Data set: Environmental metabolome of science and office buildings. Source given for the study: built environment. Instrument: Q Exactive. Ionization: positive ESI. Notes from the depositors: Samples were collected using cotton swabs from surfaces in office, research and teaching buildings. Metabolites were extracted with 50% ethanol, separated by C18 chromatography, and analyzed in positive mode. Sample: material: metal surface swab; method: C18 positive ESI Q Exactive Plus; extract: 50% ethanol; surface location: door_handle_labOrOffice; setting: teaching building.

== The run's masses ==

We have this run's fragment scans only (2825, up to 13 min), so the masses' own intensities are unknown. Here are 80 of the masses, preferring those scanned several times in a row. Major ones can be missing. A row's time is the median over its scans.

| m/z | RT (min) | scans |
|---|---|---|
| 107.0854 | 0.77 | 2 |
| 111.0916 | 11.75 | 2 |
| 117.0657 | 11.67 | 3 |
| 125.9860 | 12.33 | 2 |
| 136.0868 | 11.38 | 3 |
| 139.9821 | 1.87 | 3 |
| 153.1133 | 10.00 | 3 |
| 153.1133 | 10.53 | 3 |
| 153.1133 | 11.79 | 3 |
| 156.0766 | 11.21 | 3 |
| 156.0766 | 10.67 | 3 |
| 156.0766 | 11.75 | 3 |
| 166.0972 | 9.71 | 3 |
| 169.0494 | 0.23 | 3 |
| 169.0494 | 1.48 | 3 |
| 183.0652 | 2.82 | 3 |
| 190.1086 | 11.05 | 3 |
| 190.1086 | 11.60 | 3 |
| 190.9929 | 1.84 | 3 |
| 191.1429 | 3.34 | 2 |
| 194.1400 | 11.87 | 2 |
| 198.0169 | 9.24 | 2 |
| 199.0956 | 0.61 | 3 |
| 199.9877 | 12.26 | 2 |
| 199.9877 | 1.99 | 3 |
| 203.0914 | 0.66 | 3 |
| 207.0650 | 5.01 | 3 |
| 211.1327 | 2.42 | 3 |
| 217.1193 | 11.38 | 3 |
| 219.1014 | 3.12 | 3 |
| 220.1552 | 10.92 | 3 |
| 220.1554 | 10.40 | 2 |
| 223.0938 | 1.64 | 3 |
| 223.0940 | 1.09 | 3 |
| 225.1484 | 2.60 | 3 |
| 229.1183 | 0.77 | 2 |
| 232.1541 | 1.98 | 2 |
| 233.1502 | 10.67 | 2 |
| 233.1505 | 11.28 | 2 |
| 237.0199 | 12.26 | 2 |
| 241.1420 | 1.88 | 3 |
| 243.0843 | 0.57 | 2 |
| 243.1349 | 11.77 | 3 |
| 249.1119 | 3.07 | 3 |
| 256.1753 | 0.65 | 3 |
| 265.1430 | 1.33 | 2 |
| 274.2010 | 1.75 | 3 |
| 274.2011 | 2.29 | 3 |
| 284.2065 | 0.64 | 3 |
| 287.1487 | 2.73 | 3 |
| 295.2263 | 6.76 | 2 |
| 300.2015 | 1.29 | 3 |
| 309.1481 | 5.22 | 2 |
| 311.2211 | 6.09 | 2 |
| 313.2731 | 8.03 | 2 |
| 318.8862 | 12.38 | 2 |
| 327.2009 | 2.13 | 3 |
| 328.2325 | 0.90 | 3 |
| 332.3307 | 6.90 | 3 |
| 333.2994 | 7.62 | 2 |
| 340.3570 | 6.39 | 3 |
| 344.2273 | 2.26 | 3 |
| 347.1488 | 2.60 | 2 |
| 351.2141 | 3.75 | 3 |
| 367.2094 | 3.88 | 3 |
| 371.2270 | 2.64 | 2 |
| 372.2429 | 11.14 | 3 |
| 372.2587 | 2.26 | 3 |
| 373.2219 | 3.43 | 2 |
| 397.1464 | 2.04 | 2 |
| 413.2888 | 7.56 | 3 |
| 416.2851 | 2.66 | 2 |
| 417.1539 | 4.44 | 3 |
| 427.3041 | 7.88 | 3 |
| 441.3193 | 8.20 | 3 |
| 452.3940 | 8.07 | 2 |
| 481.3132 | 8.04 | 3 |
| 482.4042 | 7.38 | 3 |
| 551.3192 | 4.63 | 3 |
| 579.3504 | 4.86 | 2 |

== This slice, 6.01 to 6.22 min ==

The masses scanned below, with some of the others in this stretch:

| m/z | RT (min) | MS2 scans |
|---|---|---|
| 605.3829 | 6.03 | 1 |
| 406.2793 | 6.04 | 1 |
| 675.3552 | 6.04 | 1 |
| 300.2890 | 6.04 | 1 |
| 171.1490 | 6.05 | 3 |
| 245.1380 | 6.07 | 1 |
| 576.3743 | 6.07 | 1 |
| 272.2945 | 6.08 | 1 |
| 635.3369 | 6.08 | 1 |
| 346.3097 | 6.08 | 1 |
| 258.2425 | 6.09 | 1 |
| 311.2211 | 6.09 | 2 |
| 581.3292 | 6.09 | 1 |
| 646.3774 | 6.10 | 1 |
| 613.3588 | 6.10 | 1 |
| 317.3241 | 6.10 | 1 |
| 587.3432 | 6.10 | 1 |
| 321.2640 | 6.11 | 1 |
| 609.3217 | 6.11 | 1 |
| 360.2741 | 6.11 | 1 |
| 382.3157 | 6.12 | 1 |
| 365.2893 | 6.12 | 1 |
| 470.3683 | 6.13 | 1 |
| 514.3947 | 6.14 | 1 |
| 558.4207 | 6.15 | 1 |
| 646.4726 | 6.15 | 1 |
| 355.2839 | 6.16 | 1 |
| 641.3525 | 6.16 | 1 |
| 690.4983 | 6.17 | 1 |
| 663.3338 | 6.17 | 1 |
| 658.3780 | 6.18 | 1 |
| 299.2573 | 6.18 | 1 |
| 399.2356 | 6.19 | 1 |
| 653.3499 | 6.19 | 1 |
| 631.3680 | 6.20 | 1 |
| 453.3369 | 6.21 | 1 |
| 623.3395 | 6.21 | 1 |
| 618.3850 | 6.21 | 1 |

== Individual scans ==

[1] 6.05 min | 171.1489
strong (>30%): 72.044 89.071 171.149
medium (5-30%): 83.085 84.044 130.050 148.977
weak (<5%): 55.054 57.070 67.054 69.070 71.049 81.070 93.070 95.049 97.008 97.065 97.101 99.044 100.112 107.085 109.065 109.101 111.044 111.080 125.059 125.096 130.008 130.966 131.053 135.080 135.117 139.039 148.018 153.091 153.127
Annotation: C9H19N2O+; most likely C9H18N2O as [M+H]+. No structure assigned.
Candidates for C9H18N2O [M+H]+, with the chance of each:
- 3-Cyclohexyl-1,1-dimethylurea, CN(C)C(=O)NC1CCCCC1 (14%)
- other (86%)
Peak formulas, by exact mass:
- 171.149 C9H19N2O+ precursor
- 125.096 C8H13O+ (loss of CH6N2)
- 109.101 C8H13+ (loss of CH6N2O)
- 107.085 C8H11+
- 100.112 C6H14N+ (loss of C3H5NO)
- 93.070 C7H9+
- 89.071 C3H9N2O+ (loss of C6H10)
- 84.044 C4H6NO+ (loss of C5H13N)
- 83.085 C6H11+ (loss of C3H8N2O)
- 72.044 C3H6NO+ (loss of C6H13N)
- 69.070 C5H9+ (loss of C4H10N2O)
- 55.054 C4H7+ (loss of C5H12N2O)

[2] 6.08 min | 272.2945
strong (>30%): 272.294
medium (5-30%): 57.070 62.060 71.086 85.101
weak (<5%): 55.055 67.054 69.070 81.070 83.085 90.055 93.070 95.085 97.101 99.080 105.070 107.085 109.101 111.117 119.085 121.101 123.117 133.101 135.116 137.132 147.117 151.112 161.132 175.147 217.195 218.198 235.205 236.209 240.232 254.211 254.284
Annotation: C17H38NO+; most likely C17H37NO as [M+H]+. No structure assigned.
Peak formulas, by exact mass:
- 272.294 C17H38NO+ precursor
- 254.284 C17H36N+ (loss of H2O)
- 123.117 C9H15+
- 111.117 C8H15+
- 109.101 C8H13+
- 97.101 C7H13+
- 95.085 C7H11+
- 85.101 C6H13+ (loss of C11H25NO)
- 83.085 C6H11+
- 81.070 C6H9+
- 71.086 C5H11+
- 69.070 C5H9+
- 67.054 C5H7+
- 62.060 C2H8NO+
- 57.070 C4H9+
- 55.055 C4H7+

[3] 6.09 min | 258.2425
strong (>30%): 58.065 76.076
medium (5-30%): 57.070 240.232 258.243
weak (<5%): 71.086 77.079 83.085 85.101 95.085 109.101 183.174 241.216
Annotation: C15H32NO2+; most likely C15H31NO2 as [M+H]+. No structure assigned. Class: Fatty Acyls.
Peak formulas, by exact mass:
- 258.243 C15H32NO2+ precursor
- 240.232 C15H30NO+ (loss of H2O)
- 95.085 C7H11+
- 85.101 C6H13+ (loss of C9H19NO2)
- 76.076 C3H10NO+ (loss of C12H22O)
- 71.086 C5H11+ (loss of C10H21NO2)
- 58.065 C3H8N+
- 57.070 C4H9+

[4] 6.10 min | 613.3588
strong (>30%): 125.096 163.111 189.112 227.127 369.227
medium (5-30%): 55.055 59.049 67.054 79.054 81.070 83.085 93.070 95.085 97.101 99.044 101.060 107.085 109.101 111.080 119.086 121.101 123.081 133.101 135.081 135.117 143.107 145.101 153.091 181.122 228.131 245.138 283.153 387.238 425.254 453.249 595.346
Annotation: C32H53O11+; most likely C32H52O11 as [M+H]+. No structure assigned.
Peak formulas, by exact mass:
- 595.346 C32H51O10+ (loss of H2O)
- 453.249 C24H37O8+ (loss of C8H16O3)
- 425.254 C23H37O7+ (loss of C9H16O4)
- 387.238 C20H35O7+
- 369.227 C20H33O6+
- 283.153 C15H23O5+
- 245.138 C12H21O5+
- 227.127 C12H19O4+
- 189.112 C9H17O4+
- 181.122 C11H17O2+
- 163.111 C11H15O+
- 153.091 C9H13O2+
- 145.101 C11H13+
- 143.107 C8H15O2+
- 135.117 C10H15+
- 135.081 C9H11O+
- 133.101 C10H13+
- 125.096 C8H13O+
- 123.081 C8H11O+
- 121.101 C9H13+
- 119.086 C9H11+
- 111.080 C7H11O+
- 109.101 C8H13+
- 107.085 C8H11+
- 101.060 C5H9O2+
- 99.044 C5H7O2+
- 97.101 C7H13+
- 95.085 C7H11+
- 93.070 C7H9+
- 83.085 C6H11+
- 81.070 C6H9+
- 79.054 C6H7+
- 67.054 C5H7+
- 59.049 C3H7O+
- 55.055 C4H7+

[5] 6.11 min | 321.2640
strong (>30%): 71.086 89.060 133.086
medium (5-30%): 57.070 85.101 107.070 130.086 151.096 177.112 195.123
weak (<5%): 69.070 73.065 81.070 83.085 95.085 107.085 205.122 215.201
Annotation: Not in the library, but it fragments like 3,6,9,12-Tetraoxatetracosan-1-ol (CCCCCCCCCCCCOCCOCCOCCOCCO) offset by -42.0470 = -C3H6. Likely C17H36O5, observed as [M+H]+. Most simply C3H6 fewer (shorter chain), position undetermined. The link is tentative.
Peak formulas, by exact mass:
- 215.201 C13H27O2+ (loss of C4H10O3)
- 195.123 C8H19O5+ (loss of C9H18)
- 151.096 C6H15O4+ (loss of C11H22O)
- 107.070 C4H11O3+
- 85.101 C6H13+
- 83.085 C6H11+
- 73.065 C4H9O+
- 71.086 C5H11+
- 69.070 C5H9+
- 57.070 C4H9+

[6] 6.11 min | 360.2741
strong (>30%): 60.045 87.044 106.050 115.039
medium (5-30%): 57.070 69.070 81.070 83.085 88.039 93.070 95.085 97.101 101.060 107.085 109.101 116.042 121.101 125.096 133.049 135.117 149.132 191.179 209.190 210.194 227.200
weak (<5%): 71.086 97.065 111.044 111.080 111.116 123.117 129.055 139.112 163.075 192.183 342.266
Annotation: C19H38NO5+; most likely C19H37NO5 as [M+H]+. No structure assigned. Class: Carboxylic acids and derivatives.
Peak formulas, by exact mass:
- 227.200 C14H27O2+ (loss of C5H11NO3)
- 209.190 C14H25O+ (loss of C5H13NO4)
- 191.179 C14H23+
- 163.075 C10H11O2+
- 149.132 C11H17+
- 139.112 C9H15O+
- 135.117 C10H15+
- 133.049 C5H9O4+
- 129.055 C6H9O3+
- 125.096 C8H13O+
- 121.101 C9H13+
- 115.039 C5H7O3+
- 111.116 C8H15+
- 111.080 C7H11O+
- 111.044 C6H7O2+
- 109.101 C8H13+
- 107.085 C8H11+
- 106.050 C3H8NO3+
- 101.060 C5H9O2+
- 97.101 C7H13+
- 97.065 C6H9O+
- 95.085 C7H11+
- 93.070 C7H9+
- 88.039 C3H6NO2+
- 87.044 C4H7O2+
- 83.085 C6H11+
- 81.070 C6H9+
- 71.086 C5H11+
- 69.070 C5H9+
- 60.045 C2H6NO+
- 57.070 C4H9+

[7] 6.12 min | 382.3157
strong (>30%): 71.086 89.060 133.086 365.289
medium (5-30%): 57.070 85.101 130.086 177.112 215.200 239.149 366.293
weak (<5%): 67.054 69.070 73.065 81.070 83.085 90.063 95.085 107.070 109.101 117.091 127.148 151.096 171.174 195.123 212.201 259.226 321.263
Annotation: [M+NH4]+ of C19H40O6; a weak lead is 3,6,9,12,15-Pentaoxatetracosan-1-ol, CCCCCCCCCOCCOCCOCCOCCOCCO or something close to it. Class: Organooxygen compounds.
Candidates for C19H40O6 [M+NH4]+, with the chance of each:
- 3,6,9,12,15-Pentaoxatetracosan-1-ol, CCCCCCCCCOCCOCCOCCOCCOCCO (31%)
- CC(C)CCCCCCOCCOCCOCCOCCOCCO (6%)
- CCC(C)CCCCCOCCOCCOCCOCCOCCO (5%)
- other (58%)
Peak formulas, by exact mass:
- 365.289 C19H41O6+ (loss of NH3)
- 239.149 C10H23O6+ (loss of C9H21N)
- 177.112 C8H17O4+
- 151.096 C6H15O4+
- 133.086 C6H13O3+
- 89.060 C4H9O2+
- 85.101 C6H13+
- 73.065 C4H9O+
- 71.086 C5H11+
- 69.070 C5H9+
- 57.070 C4H9+

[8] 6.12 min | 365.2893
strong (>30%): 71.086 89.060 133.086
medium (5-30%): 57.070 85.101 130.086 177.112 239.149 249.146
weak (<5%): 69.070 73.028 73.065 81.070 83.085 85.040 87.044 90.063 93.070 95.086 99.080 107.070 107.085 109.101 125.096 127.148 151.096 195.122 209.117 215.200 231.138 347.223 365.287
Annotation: Appears at about the same time as scan 7, and together they fit one molecule, C19H40O6, as [M+NH4]+ there and [M+H]+ here. So this ion is probably C19H41O6+.
Peak formulas, by exact mass:
- 365.287 C19H41O6+ precursor
- 239.149 C10H23O6+ (loss of C9H18)
- 195.122 C8H19O5+ (loss of C11H22O)
- 177.112 C8H17O4+ (loss of C11H24O2)
- 151.096 C6H15O4+
- 133.086 C6H13O3+
- 127.148 C9H19+
- 89.060 C4H9O2+
- 87.044 C4H7O2+
- 85.101 C6H13+
- 83.085 C6H11+
- 73.065 C4H9O+
- 71.086 C5H11+
- 69.070 C5H9+
- 57.070 C4H9+

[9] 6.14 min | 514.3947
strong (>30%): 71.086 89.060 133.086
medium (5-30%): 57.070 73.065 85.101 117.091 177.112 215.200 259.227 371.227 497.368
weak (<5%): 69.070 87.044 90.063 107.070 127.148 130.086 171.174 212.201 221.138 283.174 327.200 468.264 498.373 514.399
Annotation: C25H56NO9+; most likely C25H52O9 as [M+NH4]+. No structure assigned. Class: Organooxygen compounds.
Candidates for C25H52O9 [M+NH4]+, with the chance of each:
- CCCCCCCCCOCCOCCOCCOCCOCCOCCOCCOCCO (46%)
- CC(C)CCCCCCOCCOCCOCCOCCOCCOCCOCCOCCO (in silico) (3%)
- other (51%)
Peak formulas, by exact mass:
- 514.399 C25H56NO9+ precursor
- 497.368 C25H53O9+ (loss of NH3)
- 371.227 C16H35O9+ (loss of C9H21N)
- 259.227 C15H31O3+
- 215.200 C13H27O2+
- 177.112 C8H17O4+
- 171.174 C11H23O+
- 133.086 C6H13O3+
- 117.091 C6H13O2+
- 89.060 C4H9O2+
- 87.044 C4H7O2+
- 85.101 C6H13+
- 73.065 C4H9O+
- 71.086 C5H11+
- 57.070 C4H9+

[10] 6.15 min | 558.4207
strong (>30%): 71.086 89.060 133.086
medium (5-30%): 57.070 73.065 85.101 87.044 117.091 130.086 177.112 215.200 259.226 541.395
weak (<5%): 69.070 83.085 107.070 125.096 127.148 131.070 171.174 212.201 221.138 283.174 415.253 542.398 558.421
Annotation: Ion formula C27H60NO10+; adduct and structure open. Class: Organooxygen compounds.
Peak formulas, by exact mass:
- 558.421 C27H60NO10+ precursor
- 541.395 C27H57O10+ (loss of NH3)
- 415.253 C18H39O10+ (loss of C9H21N)
- 259.226 C15H31O3+
- 215.200 C13H27O2+
- 177.112 C8H17O4+
- 171.174 C11H23O+
- 133.086 C6H13O3+
- 127.148 C9H19+
- 117.091 C6H13O2+
- 89.060 C4H9O2+
- 87.044 C4H7O2+
- 85.101 C6H13+
- 73.065 C4H9O+
- 71.086 C5H11+
- 57.070 C4H9+

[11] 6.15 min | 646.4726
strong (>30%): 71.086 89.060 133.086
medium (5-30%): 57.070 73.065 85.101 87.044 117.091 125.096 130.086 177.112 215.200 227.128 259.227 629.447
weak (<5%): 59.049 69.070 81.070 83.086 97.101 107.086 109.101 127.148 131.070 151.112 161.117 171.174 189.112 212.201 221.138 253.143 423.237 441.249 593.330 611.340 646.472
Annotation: Ion formula C31H68NO12+; adduct and structure open. Class: Organooxygen compounds.
Peak formulas, by exact mass:
- 646.472 C31H68NO12+ precursor
- 629.447 C31H65O12+ (loss of NH3)
- 259.227 C15H31O3+
- 253.143 C14H21O4+
- 227.128 C12H19O4+
- 221.138 C10H21O5+
- 215.200 C13H27O2+
- 189.112 C9H17O4+
- 177.112 C8H17O4+
- 133.086 C6H13O3+
- 127.148 C9H19+
- 125.096 C8H13O+
- 117.091 C6H13O2+
- 89.060 C4H9O2+
- 87.044 C4H7O2+
- 85.101 C6H13+
- 73.065 C4H9O+
- 71.086 C5H11+
- 57.070 C4H9+

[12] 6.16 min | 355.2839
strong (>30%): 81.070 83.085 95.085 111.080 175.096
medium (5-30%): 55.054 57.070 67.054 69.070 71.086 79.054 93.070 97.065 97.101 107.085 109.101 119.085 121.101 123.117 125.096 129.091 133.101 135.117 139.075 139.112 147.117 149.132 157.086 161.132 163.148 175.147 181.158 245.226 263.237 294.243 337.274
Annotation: C21H39O4+; most likely C21H38O4 as [M+H]+. No structure assigned. Class: Fatty Acyls.
Peak formulas, by exact mass:
- 337.274 C21H37O3+ (loss of H2O)
- 263.237 C18H31O+ (loss of C3H8O3)
- 245.226 C18H29+
- 181.158 C12H21O+ (loss of C9H18O3)
- 175.147 C13H19+
- 175.096 C8H15O4+ (loss of C13H24)
- 163.148 C12H19+ (loss of C9H20O4)
- 161.132 C12H17+
- 157.086 C8H13O3+ (loss of C13H26O)
- 149.132 C11H17+
- 147.117 C11H15+
- 139.112 C9H15O+
- 139.075 C8H11O2+
- 135.117 C10H15+
- 133.101 C10H13+
- 129.091 C7H13O2+
- 125.096 C8H13O+
- 123.117 C9H15+
- 121.101 C9H13+
- 119.085 C9H11+
- 111.080 C7H11O+
- 109.101 C8H13+
- 107.085 C8H11+
- 97.101 C7H13+
- 97.065 C6H9O+
- 95.085 C7H11+
- 93.070 C7H9+
- 83.085 C6H11+
- 81.070 C6H9+
- 79.054 C6H7+
- 71.086 C5H11+
- 69.070 C5H9+
- 67.054 C5H7+
- 57.070 C4H9+
- 55.054 C4H7+

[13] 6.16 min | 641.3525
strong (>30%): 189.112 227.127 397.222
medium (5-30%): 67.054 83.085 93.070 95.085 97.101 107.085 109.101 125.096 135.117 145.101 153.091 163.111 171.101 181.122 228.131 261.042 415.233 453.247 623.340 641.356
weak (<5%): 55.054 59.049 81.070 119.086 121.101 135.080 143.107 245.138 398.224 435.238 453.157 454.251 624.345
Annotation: Precursor ion composition C33H53O12+; no structure assigned.
Peak formulas, by exact mass:
- 641.356 C33H53O12+ precursor
- 623.340 C33H51O11+ (loss of H2O)
- 453.247 C24H37O8+ (loss of C9H16O4)
- 415.233 C21H35O8+
- 397.222 C21H33O7+
- 245.138 C12H21O5+
- 227.127 C12H19O4+
- 189.112 C9H17O4+
- 181.122 C11H17O2+
- 171.101 C9H15O3+
- 163.111 C11H15O+
- 153.091 C9H13O2+
- 145.101 C11H13+
- 135.117 C10H15+
- 135.080 C9H11O+
- 125.096 C8H13O+
- 121.101 C9H13+
- 109.101 C8H13+
- 107.085 C8H11+
- 97.101 C7H13+
- 95.085 C7H11+
- 93.070 C7H9+
- 83.085 C6H11+
- 81.070 C6H9+
- 67.054 C5H7+
- 55.054 C4H7+

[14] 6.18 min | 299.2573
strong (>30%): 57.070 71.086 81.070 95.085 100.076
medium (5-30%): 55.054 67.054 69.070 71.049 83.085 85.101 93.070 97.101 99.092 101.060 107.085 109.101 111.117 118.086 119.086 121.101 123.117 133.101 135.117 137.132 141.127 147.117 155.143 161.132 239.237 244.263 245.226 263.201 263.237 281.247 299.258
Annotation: Ion formula C18H35O3+; adduct and structure open.
Candidates for C18H34O3 [M+H]+, with the chance of each:
- FA 18:1+1O, CCCCCCCCC1OC1CCCCCCCC(=O)O (8%)
- 9-Oxooctadecanoic acid, CCCCCCCCCC(=O)CCCCCCCC(=O)O (3%)
- other (89%)
Peak formulas, by exact mass:
- 299.258 C18H35O3+ precursor
- 281.247 C18H33O2+ (loss of H2O)
- 263.237 C18H31O+ (loss of 2 H2O)
- 245.226 C18H29+ (loss of 3 H2O)
- 239.237 C16H31O+ (loss of C2H4O2)
- 161.132 C12H17+
- 155.143 C10H19O+ (loss of C8H16O2)
- 147.117 C11H15+
- 141.127 C9H17O+ (loss of C9H18O2)
- 137.132 C10H17+ (loss of C8H18O3)
- 135.117 C10H15+
- 133.101 C10H13+
- 123.117 C9H15+ (loss of C9H20O3)
- 121.101 C9H13+
- 119.086 C9H11+
- 111.117 C8H15+ (loss of C10H20O3)
- 109.101 C8H13+ (loss of C10H22O3)
- 107.085 C8H11+
- 101.060 C5H9O2+ (loss of C13H26O)
- 97.101 C7H13+
- 95.085 C7H11+
- 93.070 C7H9+
- 85.101 C6H13+
- 83.085 C6H11+
- 81.070 C6H9+
- 71.086 C5H11+
- 71.049 C4H7O+
- 69.070 C5H9+
- 67.054 C5H7+
- 57.070 C4H9+
- 55.054 C4H7+

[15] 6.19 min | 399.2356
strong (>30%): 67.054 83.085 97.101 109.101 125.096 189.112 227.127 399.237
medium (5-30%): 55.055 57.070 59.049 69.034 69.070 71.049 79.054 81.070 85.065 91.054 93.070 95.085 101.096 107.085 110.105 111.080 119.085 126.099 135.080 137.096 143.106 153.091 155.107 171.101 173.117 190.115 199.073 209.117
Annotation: Ion formula C21H35O7+; adduct and structure open. Possibly formed in the source.
Peak formulas, by exact mass:
- 399.237 C21H35O7+ precursor
- 227.127 C12H19O4+ (loss of C9H16O3)
- 209.117 C12H17O3+ (loss of C9H18O4)
- 189.112 C9H17O4+
- 173.117 C9H17O3+
- 171.101 C9H15O3+
- 155.107 C9H15O2+
- 153.091 C9H13O2+
- 143.106 C8H15O2+
- 137.096 C9H13O+
- 135.080 C9H11O+
- 125.096 C8H13O+
- 119.085 C9H11+
- 111.080 C7H11O+
- 109.101 C8H13+
- 107.085 C8H11+
- 101.096 C6H13O+
- 97.101 C7H13+
- 95.085 C7H11+
- 93.070 C7H9+
- 91.054 C7H7+
- 85.065 C5H9O+
- 83.085 C6H11+
- 81.070 C6H9+
- 79.054 C6H7+
- 71.049 C4H7O+
- 69.070 C5H9+
- 69.034 C4H5O+
- 67.054 C5H7+
- 59.049 C3H7O+
- 57.070 C4H9+
- 55.055 C4H7+

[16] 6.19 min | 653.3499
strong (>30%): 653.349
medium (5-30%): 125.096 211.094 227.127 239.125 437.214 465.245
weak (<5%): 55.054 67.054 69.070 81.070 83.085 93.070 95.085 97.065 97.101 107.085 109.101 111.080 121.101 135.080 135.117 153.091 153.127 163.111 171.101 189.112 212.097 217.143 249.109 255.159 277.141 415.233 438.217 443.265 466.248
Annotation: C32H54NaO12+; most likely C32H54O12 as [M+Na]+. No structure assigned.
Peak formulas, by exact mass:
- 653.349 C32H54NaO12+ precursor
- 465.245 C23H38NaO8+ (loss of C9H16O4)
- 437.214 C21H34NaO8+
- 255.159 C14H23O4+
- 239.125 C11H20NaO4+
- 227.127 C12H19O4+
- 217.143 C11H21O4+
- 211.094 C9H16NaO4+
- 189.112 C9H17O4+
- 171.101 C9H15O3+
- 153.127 C10H17O+
- 135.117 C10H15+
- 125.096 C8H13O+
- 107.085 C8H11+
- 97.101 C7H13+
- 95.085 C7H11+
- 93.070 C7H9+
- 83.085 C6H11+
- 81.070 C6H9+
- 69.070 C5H9+
- 55.054 C4H7+

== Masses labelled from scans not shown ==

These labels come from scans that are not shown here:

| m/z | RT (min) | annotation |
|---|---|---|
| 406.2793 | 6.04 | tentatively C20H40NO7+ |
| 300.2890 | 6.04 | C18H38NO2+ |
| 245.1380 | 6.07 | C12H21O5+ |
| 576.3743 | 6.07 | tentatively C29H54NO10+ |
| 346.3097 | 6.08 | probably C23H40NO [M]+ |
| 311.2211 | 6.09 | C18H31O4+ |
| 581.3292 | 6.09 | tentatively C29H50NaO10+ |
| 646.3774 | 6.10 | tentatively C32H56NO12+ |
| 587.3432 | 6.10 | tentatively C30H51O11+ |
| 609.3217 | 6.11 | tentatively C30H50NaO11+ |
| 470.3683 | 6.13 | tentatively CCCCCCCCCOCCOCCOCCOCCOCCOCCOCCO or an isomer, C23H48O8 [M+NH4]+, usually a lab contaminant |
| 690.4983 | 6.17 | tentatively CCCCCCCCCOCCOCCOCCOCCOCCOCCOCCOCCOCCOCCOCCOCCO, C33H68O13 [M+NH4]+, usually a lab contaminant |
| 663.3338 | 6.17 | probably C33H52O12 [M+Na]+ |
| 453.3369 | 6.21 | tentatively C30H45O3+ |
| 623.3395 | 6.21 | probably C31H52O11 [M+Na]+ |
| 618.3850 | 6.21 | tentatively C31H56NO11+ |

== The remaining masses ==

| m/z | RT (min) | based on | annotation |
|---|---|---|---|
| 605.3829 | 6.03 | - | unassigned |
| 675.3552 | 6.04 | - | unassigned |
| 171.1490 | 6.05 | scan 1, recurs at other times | probably C9H18N2O [M+H]+ (perhaps background, or a peak's tail) |
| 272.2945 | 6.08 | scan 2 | probably C17H37NO [M+H]+ |
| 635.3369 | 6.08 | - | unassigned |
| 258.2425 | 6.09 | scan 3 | probably C15H31NO2 [M+H]+ |
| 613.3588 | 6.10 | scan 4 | probably C32H52O11 [M+H]+ |
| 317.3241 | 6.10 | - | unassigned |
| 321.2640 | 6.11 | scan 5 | probably C17H36O5 [M+H]+ |
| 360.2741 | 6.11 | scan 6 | probably C19H37NO5 [M+H]+ |
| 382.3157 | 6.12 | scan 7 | tentatively 3,6,9,12,15-Pentaoxatetracosan-1-ol or an isomer, C19H40O6 [M+NH4]+, usually a lab contaminant |
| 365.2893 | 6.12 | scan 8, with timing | probably [M+H]+ of the molecule that gives 382.3157 (tentatively 3,6,9,12,15-Pentaoxatetracosan-1-ol or an isomer), usually a lab contaminant |
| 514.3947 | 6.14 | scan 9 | probably C25H52O9 [M+NH4]+, in a PEG-type series, so probably a contaminant |
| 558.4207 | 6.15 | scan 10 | C27H60NO10+, in a PEG-type series, so probably a contaminant |
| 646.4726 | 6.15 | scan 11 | C31H68NO12+ |
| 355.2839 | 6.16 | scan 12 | probably C21H38O4 [M+H]+ |
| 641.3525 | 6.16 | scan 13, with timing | probably [M+H]+ of the molecule that gives 663.3338 (C33H52O12) |
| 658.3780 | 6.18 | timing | probably [M+NH4]+ of the molecule that gives 663.3338 (C33H52O12) |
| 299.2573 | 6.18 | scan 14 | C18H35O3+ |
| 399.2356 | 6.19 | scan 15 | probably C21H35O7+ |
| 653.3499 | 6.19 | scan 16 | probably C32H54O12 [M+Na]+ |
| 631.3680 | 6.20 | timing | probably [M+H]+ of the molecule that gives 653.3499 (C32H54O12) |

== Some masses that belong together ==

- At 6.12 min, 2 masses probably come from one molecule, tentatively 3,6,9,12,15-Pentaoxatetracosan-1-ol or an isomer (C19H40O6), usually a lab contaminant: 382.3157 [M+NH4]+ and 365.2893 [M+H]+.
- At 6.17 min, 3 masses probably come from one molecule, C33H52O12: 663.3338 [M+Na]+, 641.3525 [M+H]+ and 658.3780 [M+NH4]+.
- At 6.19 min, 2 masses probably come from one molecule, C32H54O12: 653.3499 [M+Na]+ and 631.3680 [M+H]+.